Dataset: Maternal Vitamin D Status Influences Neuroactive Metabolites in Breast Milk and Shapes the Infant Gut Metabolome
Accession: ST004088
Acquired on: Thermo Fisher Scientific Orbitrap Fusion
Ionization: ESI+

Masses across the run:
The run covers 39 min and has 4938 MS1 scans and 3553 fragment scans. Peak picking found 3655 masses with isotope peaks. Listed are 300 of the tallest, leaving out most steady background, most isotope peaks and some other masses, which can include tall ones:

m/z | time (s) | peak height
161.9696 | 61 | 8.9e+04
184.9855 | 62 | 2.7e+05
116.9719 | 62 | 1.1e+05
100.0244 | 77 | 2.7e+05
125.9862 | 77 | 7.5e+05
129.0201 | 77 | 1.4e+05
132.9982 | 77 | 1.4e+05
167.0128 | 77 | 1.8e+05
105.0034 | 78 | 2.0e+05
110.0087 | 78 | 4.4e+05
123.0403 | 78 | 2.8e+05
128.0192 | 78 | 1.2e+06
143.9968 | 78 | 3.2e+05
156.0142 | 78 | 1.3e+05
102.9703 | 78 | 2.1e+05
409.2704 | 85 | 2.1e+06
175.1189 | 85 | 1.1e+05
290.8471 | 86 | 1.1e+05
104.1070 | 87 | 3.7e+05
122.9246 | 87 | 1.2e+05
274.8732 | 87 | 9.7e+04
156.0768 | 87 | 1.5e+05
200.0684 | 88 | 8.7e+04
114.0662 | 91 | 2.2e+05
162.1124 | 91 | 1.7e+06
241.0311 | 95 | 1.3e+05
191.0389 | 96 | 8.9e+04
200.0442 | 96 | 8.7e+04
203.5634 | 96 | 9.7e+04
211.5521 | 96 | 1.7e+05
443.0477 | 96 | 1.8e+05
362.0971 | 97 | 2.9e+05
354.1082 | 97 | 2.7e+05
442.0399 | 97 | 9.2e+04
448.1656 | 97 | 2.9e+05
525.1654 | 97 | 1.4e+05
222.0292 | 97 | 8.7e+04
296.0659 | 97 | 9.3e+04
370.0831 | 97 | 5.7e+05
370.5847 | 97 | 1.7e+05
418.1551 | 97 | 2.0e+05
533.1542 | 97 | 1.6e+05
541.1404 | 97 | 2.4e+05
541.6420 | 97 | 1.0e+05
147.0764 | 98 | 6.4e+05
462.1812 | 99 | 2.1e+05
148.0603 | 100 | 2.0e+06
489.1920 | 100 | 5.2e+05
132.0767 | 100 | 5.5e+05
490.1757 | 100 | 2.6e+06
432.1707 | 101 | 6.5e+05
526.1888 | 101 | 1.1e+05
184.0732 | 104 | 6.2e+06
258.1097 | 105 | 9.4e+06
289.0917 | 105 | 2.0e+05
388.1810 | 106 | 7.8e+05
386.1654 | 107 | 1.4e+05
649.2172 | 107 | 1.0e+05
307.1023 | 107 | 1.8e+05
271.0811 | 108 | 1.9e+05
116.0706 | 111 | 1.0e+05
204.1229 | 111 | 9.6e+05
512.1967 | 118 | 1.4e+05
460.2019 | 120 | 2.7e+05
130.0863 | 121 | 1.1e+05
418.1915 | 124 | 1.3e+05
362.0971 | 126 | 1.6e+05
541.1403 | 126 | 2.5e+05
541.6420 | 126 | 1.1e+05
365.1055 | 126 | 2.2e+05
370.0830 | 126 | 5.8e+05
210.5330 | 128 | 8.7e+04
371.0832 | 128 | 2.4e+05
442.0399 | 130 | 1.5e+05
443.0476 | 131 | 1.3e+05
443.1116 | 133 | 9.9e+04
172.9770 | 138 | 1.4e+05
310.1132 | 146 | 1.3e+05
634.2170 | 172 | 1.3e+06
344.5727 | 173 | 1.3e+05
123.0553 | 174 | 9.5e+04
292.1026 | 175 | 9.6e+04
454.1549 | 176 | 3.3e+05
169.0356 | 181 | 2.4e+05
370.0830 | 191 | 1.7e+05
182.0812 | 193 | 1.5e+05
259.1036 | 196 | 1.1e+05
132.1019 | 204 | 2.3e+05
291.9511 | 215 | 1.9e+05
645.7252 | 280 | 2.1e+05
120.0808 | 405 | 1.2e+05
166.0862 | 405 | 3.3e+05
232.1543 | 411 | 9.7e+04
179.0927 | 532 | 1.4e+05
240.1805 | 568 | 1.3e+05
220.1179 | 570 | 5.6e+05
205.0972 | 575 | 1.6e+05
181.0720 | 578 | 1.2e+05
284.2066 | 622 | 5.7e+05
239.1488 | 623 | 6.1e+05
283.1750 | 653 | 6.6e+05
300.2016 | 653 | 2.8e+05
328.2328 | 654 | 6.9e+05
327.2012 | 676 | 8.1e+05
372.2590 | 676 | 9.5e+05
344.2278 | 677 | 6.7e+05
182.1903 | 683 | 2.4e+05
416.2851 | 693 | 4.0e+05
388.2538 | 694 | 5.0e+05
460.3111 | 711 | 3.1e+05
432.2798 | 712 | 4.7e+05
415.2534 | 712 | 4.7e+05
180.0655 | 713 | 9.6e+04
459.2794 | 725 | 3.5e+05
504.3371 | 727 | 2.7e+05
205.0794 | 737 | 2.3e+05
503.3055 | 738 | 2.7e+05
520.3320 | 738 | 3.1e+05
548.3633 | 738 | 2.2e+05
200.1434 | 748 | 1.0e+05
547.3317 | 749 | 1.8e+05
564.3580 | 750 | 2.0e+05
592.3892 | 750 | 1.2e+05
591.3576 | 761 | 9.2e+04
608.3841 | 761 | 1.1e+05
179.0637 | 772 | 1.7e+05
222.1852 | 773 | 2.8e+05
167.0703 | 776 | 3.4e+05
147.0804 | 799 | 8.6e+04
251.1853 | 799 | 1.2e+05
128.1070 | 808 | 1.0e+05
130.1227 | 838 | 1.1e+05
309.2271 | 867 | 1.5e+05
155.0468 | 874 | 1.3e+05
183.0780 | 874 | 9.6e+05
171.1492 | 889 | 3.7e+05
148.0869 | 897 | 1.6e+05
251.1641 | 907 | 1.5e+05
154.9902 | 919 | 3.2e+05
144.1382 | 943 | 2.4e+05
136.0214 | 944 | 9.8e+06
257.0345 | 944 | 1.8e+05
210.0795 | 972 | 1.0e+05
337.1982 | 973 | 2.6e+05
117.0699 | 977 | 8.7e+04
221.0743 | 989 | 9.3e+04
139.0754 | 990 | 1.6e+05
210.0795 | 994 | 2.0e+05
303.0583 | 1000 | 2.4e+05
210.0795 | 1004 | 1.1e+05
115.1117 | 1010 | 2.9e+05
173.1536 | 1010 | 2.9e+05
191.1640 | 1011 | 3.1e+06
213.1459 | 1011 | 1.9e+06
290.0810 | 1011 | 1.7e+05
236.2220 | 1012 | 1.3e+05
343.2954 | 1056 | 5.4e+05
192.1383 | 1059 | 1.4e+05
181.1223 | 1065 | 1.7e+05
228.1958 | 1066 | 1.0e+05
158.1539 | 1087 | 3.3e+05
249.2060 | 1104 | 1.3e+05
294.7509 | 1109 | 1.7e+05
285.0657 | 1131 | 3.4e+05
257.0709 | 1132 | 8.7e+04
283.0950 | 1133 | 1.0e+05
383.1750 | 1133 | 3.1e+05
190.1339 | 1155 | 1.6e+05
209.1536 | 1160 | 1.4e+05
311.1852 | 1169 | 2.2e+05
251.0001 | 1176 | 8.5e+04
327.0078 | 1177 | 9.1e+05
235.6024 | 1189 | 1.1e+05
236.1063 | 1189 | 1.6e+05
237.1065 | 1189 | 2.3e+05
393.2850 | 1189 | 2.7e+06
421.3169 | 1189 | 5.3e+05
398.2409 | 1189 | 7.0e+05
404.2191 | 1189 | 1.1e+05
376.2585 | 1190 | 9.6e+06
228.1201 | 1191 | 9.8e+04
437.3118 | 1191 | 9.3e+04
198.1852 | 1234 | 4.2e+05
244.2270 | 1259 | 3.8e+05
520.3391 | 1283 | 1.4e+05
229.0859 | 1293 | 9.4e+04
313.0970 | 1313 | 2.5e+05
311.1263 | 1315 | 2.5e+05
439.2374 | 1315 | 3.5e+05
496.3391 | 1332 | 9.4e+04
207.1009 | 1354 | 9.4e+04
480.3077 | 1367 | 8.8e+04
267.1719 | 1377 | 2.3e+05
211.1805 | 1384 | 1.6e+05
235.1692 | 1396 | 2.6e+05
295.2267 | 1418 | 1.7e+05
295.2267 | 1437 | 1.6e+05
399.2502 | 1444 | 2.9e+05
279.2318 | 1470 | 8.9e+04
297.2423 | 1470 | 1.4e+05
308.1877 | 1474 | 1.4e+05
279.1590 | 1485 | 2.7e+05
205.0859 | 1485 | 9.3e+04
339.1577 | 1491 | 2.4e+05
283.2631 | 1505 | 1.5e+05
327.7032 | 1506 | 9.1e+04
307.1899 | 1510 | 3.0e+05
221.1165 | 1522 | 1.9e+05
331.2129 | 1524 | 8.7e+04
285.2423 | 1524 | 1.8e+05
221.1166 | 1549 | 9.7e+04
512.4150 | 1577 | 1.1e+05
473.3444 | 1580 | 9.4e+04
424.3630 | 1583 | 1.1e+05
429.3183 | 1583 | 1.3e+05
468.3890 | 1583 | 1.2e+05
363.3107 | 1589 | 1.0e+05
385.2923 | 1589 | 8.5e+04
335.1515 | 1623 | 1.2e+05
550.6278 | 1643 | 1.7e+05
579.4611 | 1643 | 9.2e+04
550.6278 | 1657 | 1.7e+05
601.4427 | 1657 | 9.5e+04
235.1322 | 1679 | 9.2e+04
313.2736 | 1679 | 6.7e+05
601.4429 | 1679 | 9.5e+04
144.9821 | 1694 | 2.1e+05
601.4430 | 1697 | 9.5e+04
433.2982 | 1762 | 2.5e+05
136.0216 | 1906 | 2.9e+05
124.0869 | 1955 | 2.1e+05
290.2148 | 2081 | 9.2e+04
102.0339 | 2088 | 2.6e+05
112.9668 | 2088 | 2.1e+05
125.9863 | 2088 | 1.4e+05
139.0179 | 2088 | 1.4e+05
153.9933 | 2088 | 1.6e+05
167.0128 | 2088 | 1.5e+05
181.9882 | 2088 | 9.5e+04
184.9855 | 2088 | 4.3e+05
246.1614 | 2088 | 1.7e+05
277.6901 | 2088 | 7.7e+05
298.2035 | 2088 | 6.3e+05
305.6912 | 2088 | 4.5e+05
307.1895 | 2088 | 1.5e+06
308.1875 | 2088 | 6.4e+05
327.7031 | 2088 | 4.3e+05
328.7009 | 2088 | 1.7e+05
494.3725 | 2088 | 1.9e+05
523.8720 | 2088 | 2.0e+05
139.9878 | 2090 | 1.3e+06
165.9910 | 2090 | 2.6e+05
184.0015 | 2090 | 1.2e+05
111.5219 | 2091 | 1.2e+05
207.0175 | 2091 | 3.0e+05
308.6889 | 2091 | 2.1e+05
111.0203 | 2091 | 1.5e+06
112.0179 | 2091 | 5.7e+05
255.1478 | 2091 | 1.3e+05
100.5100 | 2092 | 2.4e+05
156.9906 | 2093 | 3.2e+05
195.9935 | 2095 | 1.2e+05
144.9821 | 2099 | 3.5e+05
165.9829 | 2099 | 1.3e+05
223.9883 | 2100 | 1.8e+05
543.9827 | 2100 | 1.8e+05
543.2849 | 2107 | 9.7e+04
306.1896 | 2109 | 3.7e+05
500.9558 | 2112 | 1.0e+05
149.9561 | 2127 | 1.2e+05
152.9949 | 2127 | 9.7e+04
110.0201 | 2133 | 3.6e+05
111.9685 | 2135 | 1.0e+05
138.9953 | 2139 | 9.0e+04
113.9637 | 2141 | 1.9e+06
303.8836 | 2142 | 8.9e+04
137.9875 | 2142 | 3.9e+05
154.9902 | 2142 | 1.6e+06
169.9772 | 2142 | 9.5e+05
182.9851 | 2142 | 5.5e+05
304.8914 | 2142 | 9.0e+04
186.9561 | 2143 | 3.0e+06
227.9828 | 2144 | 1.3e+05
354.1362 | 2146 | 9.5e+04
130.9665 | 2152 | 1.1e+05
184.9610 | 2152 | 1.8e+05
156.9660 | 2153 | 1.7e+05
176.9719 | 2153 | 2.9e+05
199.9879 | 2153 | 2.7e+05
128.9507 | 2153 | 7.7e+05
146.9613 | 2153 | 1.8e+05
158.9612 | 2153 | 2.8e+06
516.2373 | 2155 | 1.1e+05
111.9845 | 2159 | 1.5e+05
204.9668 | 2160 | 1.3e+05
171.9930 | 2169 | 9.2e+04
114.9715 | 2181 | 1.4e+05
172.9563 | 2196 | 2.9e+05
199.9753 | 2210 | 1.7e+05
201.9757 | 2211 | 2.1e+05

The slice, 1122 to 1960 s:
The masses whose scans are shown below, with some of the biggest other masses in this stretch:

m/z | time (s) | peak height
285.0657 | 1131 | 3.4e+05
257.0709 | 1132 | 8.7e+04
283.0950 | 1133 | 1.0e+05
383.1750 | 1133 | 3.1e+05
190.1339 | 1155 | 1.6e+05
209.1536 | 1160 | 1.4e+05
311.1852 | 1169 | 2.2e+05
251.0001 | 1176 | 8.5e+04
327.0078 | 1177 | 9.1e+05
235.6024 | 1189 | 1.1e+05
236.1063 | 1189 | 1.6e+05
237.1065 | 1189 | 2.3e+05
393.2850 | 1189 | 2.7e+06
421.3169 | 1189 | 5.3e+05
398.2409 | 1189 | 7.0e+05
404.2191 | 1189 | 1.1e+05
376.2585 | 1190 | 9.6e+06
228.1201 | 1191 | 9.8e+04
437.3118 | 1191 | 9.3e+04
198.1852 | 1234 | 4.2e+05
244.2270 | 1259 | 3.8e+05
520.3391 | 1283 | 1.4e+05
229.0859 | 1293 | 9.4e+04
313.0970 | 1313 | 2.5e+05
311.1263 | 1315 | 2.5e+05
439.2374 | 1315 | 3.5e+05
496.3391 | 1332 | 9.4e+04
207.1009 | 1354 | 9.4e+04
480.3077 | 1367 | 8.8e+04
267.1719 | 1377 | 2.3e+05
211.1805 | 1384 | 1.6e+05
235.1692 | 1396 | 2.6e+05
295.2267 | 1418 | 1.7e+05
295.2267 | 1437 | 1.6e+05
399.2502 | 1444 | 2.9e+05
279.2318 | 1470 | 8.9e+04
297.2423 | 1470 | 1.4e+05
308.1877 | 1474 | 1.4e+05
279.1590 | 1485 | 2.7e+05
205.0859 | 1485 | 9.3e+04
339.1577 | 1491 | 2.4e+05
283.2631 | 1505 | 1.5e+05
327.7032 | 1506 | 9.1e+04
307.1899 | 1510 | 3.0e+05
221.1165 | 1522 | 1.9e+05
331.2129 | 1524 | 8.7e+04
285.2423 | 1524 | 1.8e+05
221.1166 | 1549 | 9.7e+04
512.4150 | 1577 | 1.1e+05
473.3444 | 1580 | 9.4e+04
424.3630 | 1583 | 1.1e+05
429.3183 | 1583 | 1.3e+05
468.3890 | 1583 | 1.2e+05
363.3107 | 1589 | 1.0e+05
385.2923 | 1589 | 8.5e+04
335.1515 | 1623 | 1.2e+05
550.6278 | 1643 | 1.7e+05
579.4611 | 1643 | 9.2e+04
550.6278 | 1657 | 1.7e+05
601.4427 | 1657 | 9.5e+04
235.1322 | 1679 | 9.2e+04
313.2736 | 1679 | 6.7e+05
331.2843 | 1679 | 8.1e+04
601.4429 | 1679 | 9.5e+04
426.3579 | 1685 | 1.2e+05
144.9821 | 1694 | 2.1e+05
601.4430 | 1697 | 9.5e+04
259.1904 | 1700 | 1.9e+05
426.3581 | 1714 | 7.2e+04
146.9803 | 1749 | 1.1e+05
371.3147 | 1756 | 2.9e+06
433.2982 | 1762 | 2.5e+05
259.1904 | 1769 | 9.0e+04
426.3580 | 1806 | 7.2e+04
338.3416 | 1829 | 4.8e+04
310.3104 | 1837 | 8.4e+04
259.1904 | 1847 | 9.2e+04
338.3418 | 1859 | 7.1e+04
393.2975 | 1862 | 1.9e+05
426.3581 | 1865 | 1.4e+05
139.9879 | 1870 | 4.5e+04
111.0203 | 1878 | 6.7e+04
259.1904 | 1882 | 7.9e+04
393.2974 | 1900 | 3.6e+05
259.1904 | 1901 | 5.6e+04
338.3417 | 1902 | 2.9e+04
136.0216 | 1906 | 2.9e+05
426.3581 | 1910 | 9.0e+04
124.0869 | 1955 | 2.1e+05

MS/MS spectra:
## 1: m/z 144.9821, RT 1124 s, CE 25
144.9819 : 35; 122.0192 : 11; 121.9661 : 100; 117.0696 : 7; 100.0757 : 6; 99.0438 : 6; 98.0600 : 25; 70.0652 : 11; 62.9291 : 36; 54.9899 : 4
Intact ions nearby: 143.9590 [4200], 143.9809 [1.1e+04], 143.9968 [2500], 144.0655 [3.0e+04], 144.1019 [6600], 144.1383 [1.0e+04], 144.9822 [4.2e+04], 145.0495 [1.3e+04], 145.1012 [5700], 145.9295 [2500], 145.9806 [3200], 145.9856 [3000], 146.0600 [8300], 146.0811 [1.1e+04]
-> No formula scored well. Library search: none.

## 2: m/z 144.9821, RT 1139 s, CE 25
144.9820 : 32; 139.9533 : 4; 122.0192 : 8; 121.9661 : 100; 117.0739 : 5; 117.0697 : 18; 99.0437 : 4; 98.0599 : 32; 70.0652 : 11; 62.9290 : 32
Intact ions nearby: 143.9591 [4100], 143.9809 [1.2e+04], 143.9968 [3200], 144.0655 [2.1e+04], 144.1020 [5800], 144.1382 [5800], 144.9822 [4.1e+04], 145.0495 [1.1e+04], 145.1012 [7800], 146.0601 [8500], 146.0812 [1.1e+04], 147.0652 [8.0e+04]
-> No formula scored well. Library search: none.

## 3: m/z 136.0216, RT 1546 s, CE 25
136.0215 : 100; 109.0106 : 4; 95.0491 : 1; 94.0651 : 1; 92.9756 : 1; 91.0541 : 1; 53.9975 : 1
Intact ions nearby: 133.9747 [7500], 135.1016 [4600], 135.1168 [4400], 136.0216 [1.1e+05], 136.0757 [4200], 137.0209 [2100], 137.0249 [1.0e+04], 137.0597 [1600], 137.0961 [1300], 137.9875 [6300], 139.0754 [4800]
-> The ion is C7H6NS+.

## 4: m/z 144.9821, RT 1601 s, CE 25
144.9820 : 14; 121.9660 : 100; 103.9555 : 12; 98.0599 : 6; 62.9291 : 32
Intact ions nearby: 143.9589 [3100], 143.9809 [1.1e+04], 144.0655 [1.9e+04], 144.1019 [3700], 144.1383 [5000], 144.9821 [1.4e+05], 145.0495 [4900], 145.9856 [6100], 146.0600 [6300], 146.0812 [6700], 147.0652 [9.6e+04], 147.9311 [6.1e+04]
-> Reads as inorganic or metal-containing ion. Confidence 0.80.

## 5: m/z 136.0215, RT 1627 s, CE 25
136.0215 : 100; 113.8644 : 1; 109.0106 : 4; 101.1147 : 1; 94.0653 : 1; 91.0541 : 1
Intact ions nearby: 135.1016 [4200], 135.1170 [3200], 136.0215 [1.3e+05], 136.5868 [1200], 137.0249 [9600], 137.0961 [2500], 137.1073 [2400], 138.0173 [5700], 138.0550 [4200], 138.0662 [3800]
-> The ion is C7H6NS+.

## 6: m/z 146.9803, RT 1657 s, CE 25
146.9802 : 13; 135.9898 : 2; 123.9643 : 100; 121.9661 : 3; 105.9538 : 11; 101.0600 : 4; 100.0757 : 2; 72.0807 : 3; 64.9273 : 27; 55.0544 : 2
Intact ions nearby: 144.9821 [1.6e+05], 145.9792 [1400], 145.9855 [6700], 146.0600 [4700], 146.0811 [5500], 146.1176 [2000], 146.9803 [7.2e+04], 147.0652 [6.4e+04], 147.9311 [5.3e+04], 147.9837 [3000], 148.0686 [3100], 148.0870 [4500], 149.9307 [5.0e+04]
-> Reads as inorganic or metal-containing ion. Confidence 0.80.

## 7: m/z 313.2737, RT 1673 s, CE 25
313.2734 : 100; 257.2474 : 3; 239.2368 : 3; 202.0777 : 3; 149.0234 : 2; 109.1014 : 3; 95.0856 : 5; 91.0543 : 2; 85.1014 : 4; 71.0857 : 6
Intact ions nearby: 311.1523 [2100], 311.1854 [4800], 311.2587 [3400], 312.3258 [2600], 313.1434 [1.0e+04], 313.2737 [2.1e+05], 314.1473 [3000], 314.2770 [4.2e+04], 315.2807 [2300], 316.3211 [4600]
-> Likely the lipid MG 16:0 (C19H38O4, [M+H-H2O]+). Confidence 0.76.
Peak assignments: 71.0857 C5H11+ | 85.1014 C6H13+ | 91.0543 C7H7+ | 95.0856 C7H11+ | 109.1014 C8H13+ | 239.2368 C16H31O+ (C3H6O2 lost) | 257.2474 C16H33O2+ (C3H4O lost) | 313.2734 precursor

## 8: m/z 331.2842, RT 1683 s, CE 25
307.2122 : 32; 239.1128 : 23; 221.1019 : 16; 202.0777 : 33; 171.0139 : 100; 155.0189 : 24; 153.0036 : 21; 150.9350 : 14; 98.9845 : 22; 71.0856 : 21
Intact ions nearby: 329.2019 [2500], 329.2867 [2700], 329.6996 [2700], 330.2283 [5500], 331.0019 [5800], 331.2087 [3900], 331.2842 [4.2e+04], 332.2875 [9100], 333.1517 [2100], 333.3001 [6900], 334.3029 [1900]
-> The ion is C19H39O4+. A better scan would help confirm this. Much of the strong signal is not assigned to this ion.

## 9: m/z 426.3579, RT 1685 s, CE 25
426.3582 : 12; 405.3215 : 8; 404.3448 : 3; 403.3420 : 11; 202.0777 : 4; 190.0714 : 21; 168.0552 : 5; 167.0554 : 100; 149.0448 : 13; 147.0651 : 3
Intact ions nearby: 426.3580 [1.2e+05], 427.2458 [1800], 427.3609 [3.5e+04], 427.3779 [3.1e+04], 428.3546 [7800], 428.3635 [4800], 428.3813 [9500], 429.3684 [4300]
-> Reads as siloxane background ion. Confidence 0.95.

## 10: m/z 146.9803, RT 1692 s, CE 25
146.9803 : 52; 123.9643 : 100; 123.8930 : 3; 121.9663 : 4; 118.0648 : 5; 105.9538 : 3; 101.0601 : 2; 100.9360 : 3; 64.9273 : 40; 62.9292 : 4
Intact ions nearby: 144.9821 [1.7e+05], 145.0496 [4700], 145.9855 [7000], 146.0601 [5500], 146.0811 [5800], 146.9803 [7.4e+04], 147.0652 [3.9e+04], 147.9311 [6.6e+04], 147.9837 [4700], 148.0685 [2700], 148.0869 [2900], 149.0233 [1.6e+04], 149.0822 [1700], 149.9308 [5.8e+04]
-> Reads as inorganic or metal-containing ion. Confidence 0.80.

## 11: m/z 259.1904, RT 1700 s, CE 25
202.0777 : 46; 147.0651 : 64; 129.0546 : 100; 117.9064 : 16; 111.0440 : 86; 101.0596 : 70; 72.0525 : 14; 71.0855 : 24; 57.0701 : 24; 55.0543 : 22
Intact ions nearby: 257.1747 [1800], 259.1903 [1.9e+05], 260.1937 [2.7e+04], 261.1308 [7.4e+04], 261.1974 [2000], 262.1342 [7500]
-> [M+H]+ of C14H26O4; probably Mono(2-ethylhexyl) adipate, CCCCC(CC)COC(=O)CCCCC(=O)O or a near isomer. Confidence 0.81.
Peak assignments: 55.0543 C4H7+ | 57.0701 C4H9+ | 71.0855 C5H11+ (C9H16O4 lost) | 101.0596 C5H9O2+ (C9H18O2 lost) | 111.0440 C6H7O2+ | 129.0546 C6H9O3+ (C8H18O lost) | 147.0651 C6H11O4+ (C8H16 lost)
Ranked candidates for C14H26O4 [M+H]+: 0.20 Mono(2-ethylhexyl) adipate, CCCCC(CC)COC(=O)CCCCC(=O)O | 0.04 Diisobutyl adipate, CC(C)COC(=O)CCCCC(=O)OCC(C)C | 0.76 not listed

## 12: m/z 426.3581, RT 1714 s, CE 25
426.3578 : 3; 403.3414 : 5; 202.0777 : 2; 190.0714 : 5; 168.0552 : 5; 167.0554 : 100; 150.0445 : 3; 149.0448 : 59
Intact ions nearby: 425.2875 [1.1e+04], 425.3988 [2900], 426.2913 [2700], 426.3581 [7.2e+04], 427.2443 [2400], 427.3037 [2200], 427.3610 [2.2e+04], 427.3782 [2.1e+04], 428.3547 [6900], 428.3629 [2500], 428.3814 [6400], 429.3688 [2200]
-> Reads as siloxane background ion. Confidence 0.95.

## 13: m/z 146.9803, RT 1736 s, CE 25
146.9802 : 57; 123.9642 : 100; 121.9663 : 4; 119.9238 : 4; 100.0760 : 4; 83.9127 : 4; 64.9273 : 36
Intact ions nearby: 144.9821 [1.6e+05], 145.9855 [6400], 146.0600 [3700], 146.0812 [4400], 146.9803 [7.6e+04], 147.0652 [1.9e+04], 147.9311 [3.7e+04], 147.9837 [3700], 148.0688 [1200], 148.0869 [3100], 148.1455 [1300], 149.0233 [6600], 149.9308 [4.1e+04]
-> Reads as inorganic or metal-containing ion. Confidence 0.80.

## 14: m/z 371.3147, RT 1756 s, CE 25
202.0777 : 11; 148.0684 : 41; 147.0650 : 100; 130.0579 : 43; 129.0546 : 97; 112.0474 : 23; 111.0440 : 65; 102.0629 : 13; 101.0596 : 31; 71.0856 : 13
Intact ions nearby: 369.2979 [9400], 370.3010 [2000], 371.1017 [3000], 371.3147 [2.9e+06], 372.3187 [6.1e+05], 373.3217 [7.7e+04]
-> [M+H]+ of C22H42O4; probably Di(2-ethylhexyl) adipate, CCCCC(CC)COC(=O)CCCCC(=O)OCC(CC)CCCC or a near isomer. Confidence 0.87. Class: Fatty Acyls.
Peak assignments: 71.0856 C5H11+ | 101.0596 C5H9O2+ | 111.0440 C6H7O2+ | 129.0546 C6H9O3+ | 147.0650 C6H11O4+
Ranked candidates for C22H42O4 [M+H]+: 0.44 Di(2-ethylhexyl) adipate, CCCCC(CC)COC(=O)CCCCC(=O)OCC(CC)CCCC | 0.56 not listed

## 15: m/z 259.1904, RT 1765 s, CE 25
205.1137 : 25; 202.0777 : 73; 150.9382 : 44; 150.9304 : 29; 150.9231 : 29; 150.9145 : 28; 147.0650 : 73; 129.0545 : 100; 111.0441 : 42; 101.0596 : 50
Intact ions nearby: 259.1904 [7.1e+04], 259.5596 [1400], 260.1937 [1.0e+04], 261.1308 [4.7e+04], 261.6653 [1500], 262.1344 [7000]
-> Ion formula probably C14H27O4+. This spectrum alone may not be enough to confirm it. Much of the strong signal is not assigned to this ion.

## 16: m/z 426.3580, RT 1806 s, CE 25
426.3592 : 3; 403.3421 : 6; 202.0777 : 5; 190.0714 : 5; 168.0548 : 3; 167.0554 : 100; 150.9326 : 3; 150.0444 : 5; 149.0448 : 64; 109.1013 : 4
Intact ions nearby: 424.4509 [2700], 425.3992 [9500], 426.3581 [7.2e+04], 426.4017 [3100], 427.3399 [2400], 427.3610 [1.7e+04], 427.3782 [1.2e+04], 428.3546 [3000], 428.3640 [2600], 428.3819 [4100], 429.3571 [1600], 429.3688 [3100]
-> Reads as siloxane background ion. Confidence 0.95.

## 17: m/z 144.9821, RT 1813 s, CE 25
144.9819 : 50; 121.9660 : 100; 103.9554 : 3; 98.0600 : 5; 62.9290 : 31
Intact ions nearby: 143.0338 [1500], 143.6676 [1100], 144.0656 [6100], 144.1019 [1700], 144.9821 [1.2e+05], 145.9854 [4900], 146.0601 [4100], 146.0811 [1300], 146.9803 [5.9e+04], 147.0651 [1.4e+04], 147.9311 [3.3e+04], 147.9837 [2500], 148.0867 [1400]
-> Reads as inorganic or metal-containing ion. Confidence 0.80.

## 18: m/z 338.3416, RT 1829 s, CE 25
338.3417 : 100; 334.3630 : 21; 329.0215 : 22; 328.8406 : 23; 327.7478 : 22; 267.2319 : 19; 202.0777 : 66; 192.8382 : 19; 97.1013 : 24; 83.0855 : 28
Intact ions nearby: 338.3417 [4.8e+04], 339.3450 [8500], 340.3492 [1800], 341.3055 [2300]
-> Ion formula probably C22H44NO+. Much of the strong signal is not assigned to this ion.

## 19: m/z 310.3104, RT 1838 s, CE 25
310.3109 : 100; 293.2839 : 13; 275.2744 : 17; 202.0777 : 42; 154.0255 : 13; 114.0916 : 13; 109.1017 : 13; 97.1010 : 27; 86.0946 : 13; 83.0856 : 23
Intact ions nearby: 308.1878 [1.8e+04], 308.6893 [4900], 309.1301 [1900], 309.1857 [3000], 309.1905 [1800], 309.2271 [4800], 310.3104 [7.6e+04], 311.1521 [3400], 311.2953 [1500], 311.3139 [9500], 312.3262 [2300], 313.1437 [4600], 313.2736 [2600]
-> Ion formula probably C20H40NO+. Confidence 0.82.
Peak assignments: 83.0856 C6H11+ | 97.1010 C7H13+ | 109.1017 C8H13+ | 114.0916 C6H12NO+ (C14H28 lost) | 275.2744 C20H35+ (H2O + NH3 lost) | 293.2839 C20H37O+ (NH3 lost) | 310.3109 precursor

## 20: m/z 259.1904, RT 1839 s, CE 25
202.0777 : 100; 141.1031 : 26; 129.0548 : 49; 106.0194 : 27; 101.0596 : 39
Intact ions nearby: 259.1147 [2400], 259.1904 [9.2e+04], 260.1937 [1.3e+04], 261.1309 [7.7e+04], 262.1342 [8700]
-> Ion formula probably C14H27O4+. Much of the strong signal is not assigned to this ion.

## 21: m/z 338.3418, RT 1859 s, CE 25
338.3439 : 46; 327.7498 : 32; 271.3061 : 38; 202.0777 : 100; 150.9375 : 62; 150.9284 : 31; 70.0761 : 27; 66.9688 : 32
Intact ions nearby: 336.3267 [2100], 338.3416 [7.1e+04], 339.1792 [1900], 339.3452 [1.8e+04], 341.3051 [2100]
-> The ion is C22H44NO+. A better scan would help confirm this. Much of the strong signal is not assigned to this ion.

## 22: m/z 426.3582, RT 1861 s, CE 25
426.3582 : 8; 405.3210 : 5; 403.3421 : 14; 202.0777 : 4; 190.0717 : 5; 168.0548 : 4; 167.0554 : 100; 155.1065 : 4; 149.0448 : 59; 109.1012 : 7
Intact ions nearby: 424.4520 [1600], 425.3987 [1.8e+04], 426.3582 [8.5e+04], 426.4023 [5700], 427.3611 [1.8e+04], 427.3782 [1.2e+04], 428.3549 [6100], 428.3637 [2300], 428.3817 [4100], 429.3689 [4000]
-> Reads as siloxane background ion. Confidence 0.95.

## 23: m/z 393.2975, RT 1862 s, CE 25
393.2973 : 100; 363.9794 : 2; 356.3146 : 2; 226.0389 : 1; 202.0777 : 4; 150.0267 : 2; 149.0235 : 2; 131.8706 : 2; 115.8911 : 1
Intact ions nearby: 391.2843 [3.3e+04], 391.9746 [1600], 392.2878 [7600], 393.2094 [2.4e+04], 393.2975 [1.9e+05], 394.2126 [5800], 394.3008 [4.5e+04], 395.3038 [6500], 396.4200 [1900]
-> The ion is C22H42NaO4+. Another ion of the same compound would help confirm this.

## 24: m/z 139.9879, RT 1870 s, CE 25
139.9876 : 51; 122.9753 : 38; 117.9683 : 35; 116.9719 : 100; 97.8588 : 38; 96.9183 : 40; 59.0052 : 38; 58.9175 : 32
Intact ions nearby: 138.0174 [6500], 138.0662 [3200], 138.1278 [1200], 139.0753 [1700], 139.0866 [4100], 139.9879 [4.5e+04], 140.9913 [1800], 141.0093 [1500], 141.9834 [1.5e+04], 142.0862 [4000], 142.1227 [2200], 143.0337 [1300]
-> Reads as inorganic or metal-containing ion. Confidence 0.65.

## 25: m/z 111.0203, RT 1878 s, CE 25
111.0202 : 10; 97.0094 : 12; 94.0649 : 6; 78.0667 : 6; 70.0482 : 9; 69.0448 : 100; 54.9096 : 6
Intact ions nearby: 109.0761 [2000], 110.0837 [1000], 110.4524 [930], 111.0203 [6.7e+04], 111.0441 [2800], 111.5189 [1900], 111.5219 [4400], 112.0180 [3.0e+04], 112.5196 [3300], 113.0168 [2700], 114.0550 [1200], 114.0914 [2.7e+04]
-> No formula scored well. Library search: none.

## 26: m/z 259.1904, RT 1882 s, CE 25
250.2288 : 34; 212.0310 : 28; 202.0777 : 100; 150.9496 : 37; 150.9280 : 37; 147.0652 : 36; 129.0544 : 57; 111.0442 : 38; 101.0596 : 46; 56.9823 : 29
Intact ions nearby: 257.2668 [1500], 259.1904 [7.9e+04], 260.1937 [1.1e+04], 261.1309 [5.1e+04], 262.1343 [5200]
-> Ion formula probably C14H27O4+. This spectrum alone may not be enough to confirm it. Much of the strong signal is not assigned to this ion.

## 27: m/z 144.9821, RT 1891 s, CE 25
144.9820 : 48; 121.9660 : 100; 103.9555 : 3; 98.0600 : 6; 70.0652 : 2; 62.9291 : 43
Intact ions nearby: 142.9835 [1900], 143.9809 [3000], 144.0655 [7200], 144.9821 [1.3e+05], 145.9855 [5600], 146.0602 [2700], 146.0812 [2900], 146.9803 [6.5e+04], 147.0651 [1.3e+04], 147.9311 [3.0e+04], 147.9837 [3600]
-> Reads as inorganic or metal-containing ion. Confidence 0.80.

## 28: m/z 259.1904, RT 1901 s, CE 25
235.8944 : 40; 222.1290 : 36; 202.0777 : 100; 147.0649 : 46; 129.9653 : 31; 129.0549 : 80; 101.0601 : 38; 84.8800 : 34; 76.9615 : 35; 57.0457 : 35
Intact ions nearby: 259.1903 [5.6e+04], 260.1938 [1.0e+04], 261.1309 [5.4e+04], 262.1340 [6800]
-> The ion is C14H27O4+. A better scan would help confirm this. Much of the strong signal is not assigned to this ion.

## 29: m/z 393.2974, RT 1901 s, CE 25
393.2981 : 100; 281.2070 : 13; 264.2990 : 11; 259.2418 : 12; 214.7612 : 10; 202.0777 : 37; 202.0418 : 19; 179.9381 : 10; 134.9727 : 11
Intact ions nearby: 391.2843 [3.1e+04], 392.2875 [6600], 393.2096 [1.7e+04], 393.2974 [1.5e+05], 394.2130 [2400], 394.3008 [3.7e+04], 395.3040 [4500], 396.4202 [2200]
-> The ion is C22H42NaO4+. Another ion of the same compound would help confirm this.

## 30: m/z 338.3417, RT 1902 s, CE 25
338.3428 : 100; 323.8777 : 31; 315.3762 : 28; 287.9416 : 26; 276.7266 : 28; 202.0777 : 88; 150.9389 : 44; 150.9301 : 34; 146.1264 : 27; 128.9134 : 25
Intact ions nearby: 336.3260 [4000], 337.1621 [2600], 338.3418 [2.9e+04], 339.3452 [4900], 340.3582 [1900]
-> Ion formula probably C22H44NO+. A better scan would help confirm this. Much of the strong signal is not assigned to this ion.

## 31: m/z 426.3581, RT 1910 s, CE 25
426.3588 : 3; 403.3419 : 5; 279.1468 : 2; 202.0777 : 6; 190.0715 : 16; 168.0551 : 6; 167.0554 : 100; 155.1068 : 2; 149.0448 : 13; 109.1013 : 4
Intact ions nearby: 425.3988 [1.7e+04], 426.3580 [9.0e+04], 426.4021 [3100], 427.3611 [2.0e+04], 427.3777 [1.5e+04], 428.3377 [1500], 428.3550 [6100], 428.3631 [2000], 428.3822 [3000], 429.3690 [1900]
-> Reads as siloxane background ion. Confidence 0.95.

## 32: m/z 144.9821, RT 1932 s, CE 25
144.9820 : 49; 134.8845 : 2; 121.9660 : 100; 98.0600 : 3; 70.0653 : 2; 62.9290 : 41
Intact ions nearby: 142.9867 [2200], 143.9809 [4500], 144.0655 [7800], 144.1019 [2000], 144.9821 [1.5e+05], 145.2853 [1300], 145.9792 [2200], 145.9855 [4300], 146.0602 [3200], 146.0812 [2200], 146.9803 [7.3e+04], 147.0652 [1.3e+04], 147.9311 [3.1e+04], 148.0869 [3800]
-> Reads as inorganic or metal-containing ion. Confidence 0.80.

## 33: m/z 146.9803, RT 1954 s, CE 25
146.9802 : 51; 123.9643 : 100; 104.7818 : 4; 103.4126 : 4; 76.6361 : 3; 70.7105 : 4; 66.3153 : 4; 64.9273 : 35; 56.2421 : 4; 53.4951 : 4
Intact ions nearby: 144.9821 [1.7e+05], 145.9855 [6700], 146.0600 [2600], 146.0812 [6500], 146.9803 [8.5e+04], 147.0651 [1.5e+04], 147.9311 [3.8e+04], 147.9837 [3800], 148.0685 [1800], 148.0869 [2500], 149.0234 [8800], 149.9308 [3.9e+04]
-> Reads as inorganic or metal-containing ion. Confidence 0.80.

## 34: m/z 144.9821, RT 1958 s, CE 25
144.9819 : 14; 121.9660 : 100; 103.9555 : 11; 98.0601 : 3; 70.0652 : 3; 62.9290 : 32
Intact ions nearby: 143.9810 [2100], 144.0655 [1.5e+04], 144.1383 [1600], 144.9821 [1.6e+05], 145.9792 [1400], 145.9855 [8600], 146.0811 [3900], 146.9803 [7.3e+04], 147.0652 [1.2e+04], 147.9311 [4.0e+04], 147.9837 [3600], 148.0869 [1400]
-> Reads as inorganic or metal-containing ion. Confidence 0.80.

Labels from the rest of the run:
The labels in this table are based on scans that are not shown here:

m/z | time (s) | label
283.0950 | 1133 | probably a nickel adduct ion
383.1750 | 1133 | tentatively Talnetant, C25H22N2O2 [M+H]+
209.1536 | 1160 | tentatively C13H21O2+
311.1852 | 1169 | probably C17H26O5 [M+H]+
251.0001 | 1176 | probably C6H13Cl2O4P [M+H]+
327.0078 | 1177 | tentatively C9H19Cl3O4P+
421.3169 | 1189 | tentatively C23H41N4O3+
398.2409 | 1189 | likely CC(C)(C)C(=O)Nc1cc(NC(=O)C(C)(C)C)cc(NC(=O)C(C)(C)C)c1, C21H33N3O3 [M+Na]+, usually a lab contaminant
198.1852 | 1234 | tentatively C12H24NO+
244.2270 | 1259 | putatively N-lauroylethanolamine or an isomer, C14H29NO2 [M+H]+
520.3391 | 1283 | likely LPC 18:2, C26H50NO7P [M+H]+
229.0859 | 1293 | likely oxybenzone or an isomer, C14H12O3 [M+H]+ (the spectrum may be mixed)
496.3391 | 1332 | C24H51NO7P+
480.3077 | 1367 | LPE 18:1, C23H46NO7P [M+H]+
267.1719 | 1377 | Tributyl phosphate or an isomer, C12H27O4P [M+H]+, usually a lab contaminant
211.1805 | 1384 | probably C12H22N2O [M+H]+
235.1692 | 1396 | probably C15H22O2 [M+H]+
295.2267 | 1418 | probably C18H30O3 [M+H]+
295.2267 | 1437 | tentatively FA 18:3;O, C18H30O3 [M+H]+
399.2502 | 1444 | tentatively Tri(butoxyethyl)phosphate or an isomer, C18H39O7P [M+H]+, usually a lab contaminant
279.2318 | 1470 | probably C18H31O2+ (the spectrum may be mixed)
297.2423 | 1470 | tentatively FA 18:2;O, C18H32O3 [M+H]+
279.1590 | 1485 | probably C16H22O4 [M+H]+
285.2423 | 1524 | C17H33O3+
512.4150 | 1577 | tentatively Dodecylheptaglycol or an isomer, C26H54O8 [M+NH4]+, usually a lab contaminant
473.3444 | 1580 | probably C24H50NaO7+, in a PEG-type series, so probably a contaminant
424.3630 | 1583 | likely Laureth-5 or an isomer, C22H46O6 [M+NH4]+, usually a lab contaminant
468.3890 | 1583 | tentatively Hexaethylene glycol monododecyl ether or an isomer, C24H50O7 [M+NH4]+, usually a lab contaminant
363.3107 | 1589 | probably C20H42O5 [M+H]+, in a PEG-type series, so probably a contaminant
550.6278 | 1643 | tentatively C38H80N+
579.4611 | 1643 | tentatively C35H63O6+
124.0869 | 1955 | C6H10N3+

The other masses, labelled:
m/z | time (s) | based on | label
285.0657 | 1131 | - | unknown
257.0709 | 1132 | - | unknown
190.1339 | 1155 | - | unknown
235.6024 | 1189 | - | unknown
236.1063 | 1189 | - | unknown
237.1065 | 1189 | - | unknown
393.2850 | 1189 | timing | probably [M+NH4]+ of the molecule that gives 398.2409 (C21H33N3O3), usually a lab contaminant
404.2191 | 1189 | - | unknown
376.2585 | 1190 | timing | probably [M+H]+ of the molecule that gives 398.2409 (C21H33N3O3), usually a lab contaminant
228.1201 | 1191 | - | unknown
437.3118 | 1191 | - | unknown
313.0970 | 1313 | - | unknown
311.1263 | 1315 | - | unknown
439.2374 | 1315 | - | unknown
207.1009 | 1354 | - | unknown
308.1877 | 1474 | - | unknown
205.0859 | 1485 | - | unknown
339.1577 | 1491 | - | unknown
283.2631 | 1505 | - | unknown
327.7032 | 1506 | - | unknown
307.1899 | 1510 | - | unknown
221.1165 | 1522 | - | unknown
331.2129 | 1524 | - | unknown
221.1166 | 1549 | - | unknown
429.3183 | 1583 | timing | probably [M+Na]+ of the molecule that gives 424.3630 (likely Laureth-5 or an isomer), usually a lab contaminant
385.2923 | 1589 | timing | probably [M+Na]+ of the molecule that gives 363.3107 (C20H42O5), in a PEG-type series, so probably a contaminant
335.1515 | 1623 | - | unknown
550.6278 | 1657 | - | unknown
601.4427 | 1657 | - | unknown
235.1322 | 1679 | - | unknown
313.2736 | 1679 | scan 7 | likely MG 16:0, C19H38O4 [M+H-H2O]+
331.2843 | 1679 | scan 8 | probably C19H39O4+ (the spectrum may be mixed)
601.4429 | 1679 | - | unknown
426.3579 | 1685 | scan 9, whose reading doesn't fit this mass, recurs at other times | unknown (perhaps background, or a peak's tail)
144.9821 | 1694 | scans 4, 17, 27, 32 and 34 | probably an inorganic or metal-containing ion
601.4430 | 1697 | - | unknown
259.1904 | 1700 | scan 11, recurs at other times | likely Mono(2-ethylhexyl) adipate or an isomer, C14H26O4 [M+H]+, usually a lab contaminant (perhaps background, or a peak's tail)
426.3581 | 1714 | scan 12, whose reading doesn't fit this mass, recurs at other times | unknown (perhaps background, or a peak's tail)
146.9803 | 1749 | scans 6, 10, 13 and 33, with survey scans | probably an isotope peak of 144.9821
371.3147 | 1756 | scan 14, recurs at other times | likely Di(2-ethylhexyl) adipate or an isomer, C22H42O4 [M+H]+, usually a lab contaminant (perhaps background, or a peak's tail)
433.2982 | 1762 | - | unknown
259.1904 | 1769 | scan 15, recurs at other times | tentatively C14H27O4+ (the spectrum may be mixed) (perhaps background, or a peak's tail)
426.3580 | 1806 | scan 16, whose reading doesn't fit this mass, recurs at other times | unknown (perhaps background, or a peak's tail)
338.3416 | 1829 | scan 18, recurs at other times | tentatively C22H44NO+ (the spectrum may be mixed) (perhaps background, or a peak's tail)
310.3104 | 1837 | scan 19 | tentatively C20H40NO+
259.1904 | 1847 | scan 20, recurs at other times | tentatively C14H27O4+ (the spectrum may be mixed) (perhaps background, or a peak's tail)
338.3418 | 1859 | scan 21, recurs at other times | probably C22H44NO+ (the spectrum may be mixed) (perhaps background, or a peak's tail)
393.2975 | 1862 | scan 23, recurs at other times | probably C22H42NaO4+ (perhaps background, or a peak's tail)
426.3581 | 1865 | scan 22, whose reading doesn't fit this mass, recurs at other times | unknown (perhaps background, or a peak's tail)
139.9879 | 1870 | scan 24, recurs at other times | probably an inorganic or metal-containing ion (perhaps background, or a peak's tail)
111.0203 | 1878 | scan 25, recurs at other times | unknown (perhaps background, or a peak's tail)
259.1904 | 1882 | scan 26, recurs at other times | tentatively C14H27O4+ (the spectrum may be mixed) (perhaps background, or a peak's tail)
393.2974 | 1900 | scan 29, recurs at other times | probably C22H42NaO4+ (perhaps background, or a peak's tail)
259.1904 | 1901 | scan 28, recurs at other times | probably C14H27O4+ (the spectrum may be mixed) (perhaps background, or a peak's tail)
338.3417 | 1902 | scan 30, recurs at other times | tentatively C22H44NO+ (the spectrum may be mixed) (perhaps background, or a peak's tail)
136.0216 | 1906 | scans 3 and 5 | probably C7H6NS+
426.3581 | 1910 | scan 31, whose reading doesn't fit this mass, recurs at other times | unknown (perhaps background, or a peak's tail)

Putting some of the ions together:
- At 1189 s, 3 masses probably come from one molecule, likely CC(C)(C)C(=O)Nc1cc(NC(=O)C(C)(C)C)cc(NC(=O)C(C)(C)C)c1 (C21H33N3O3), usually a lab contaminant: 398.2409 [M+Na]+, 376.2585 [M+H]+ and 393.2850 [M+NH4]+.
- At 1583 s, 2 masses probably come from one molecule, likely Laureth-5 or an isomer (C22H46O6), usually a lab contaminant: 424.3630 [M+NH4]+ and 429.3183 [M+Na]+.
- At 1589 s, 2 masses probably come from one molecule, C20H42O5, in a PEG-type series, so probably a contaminant: 363.3107 [M+H]+ and 385.2923 [M+Na]+.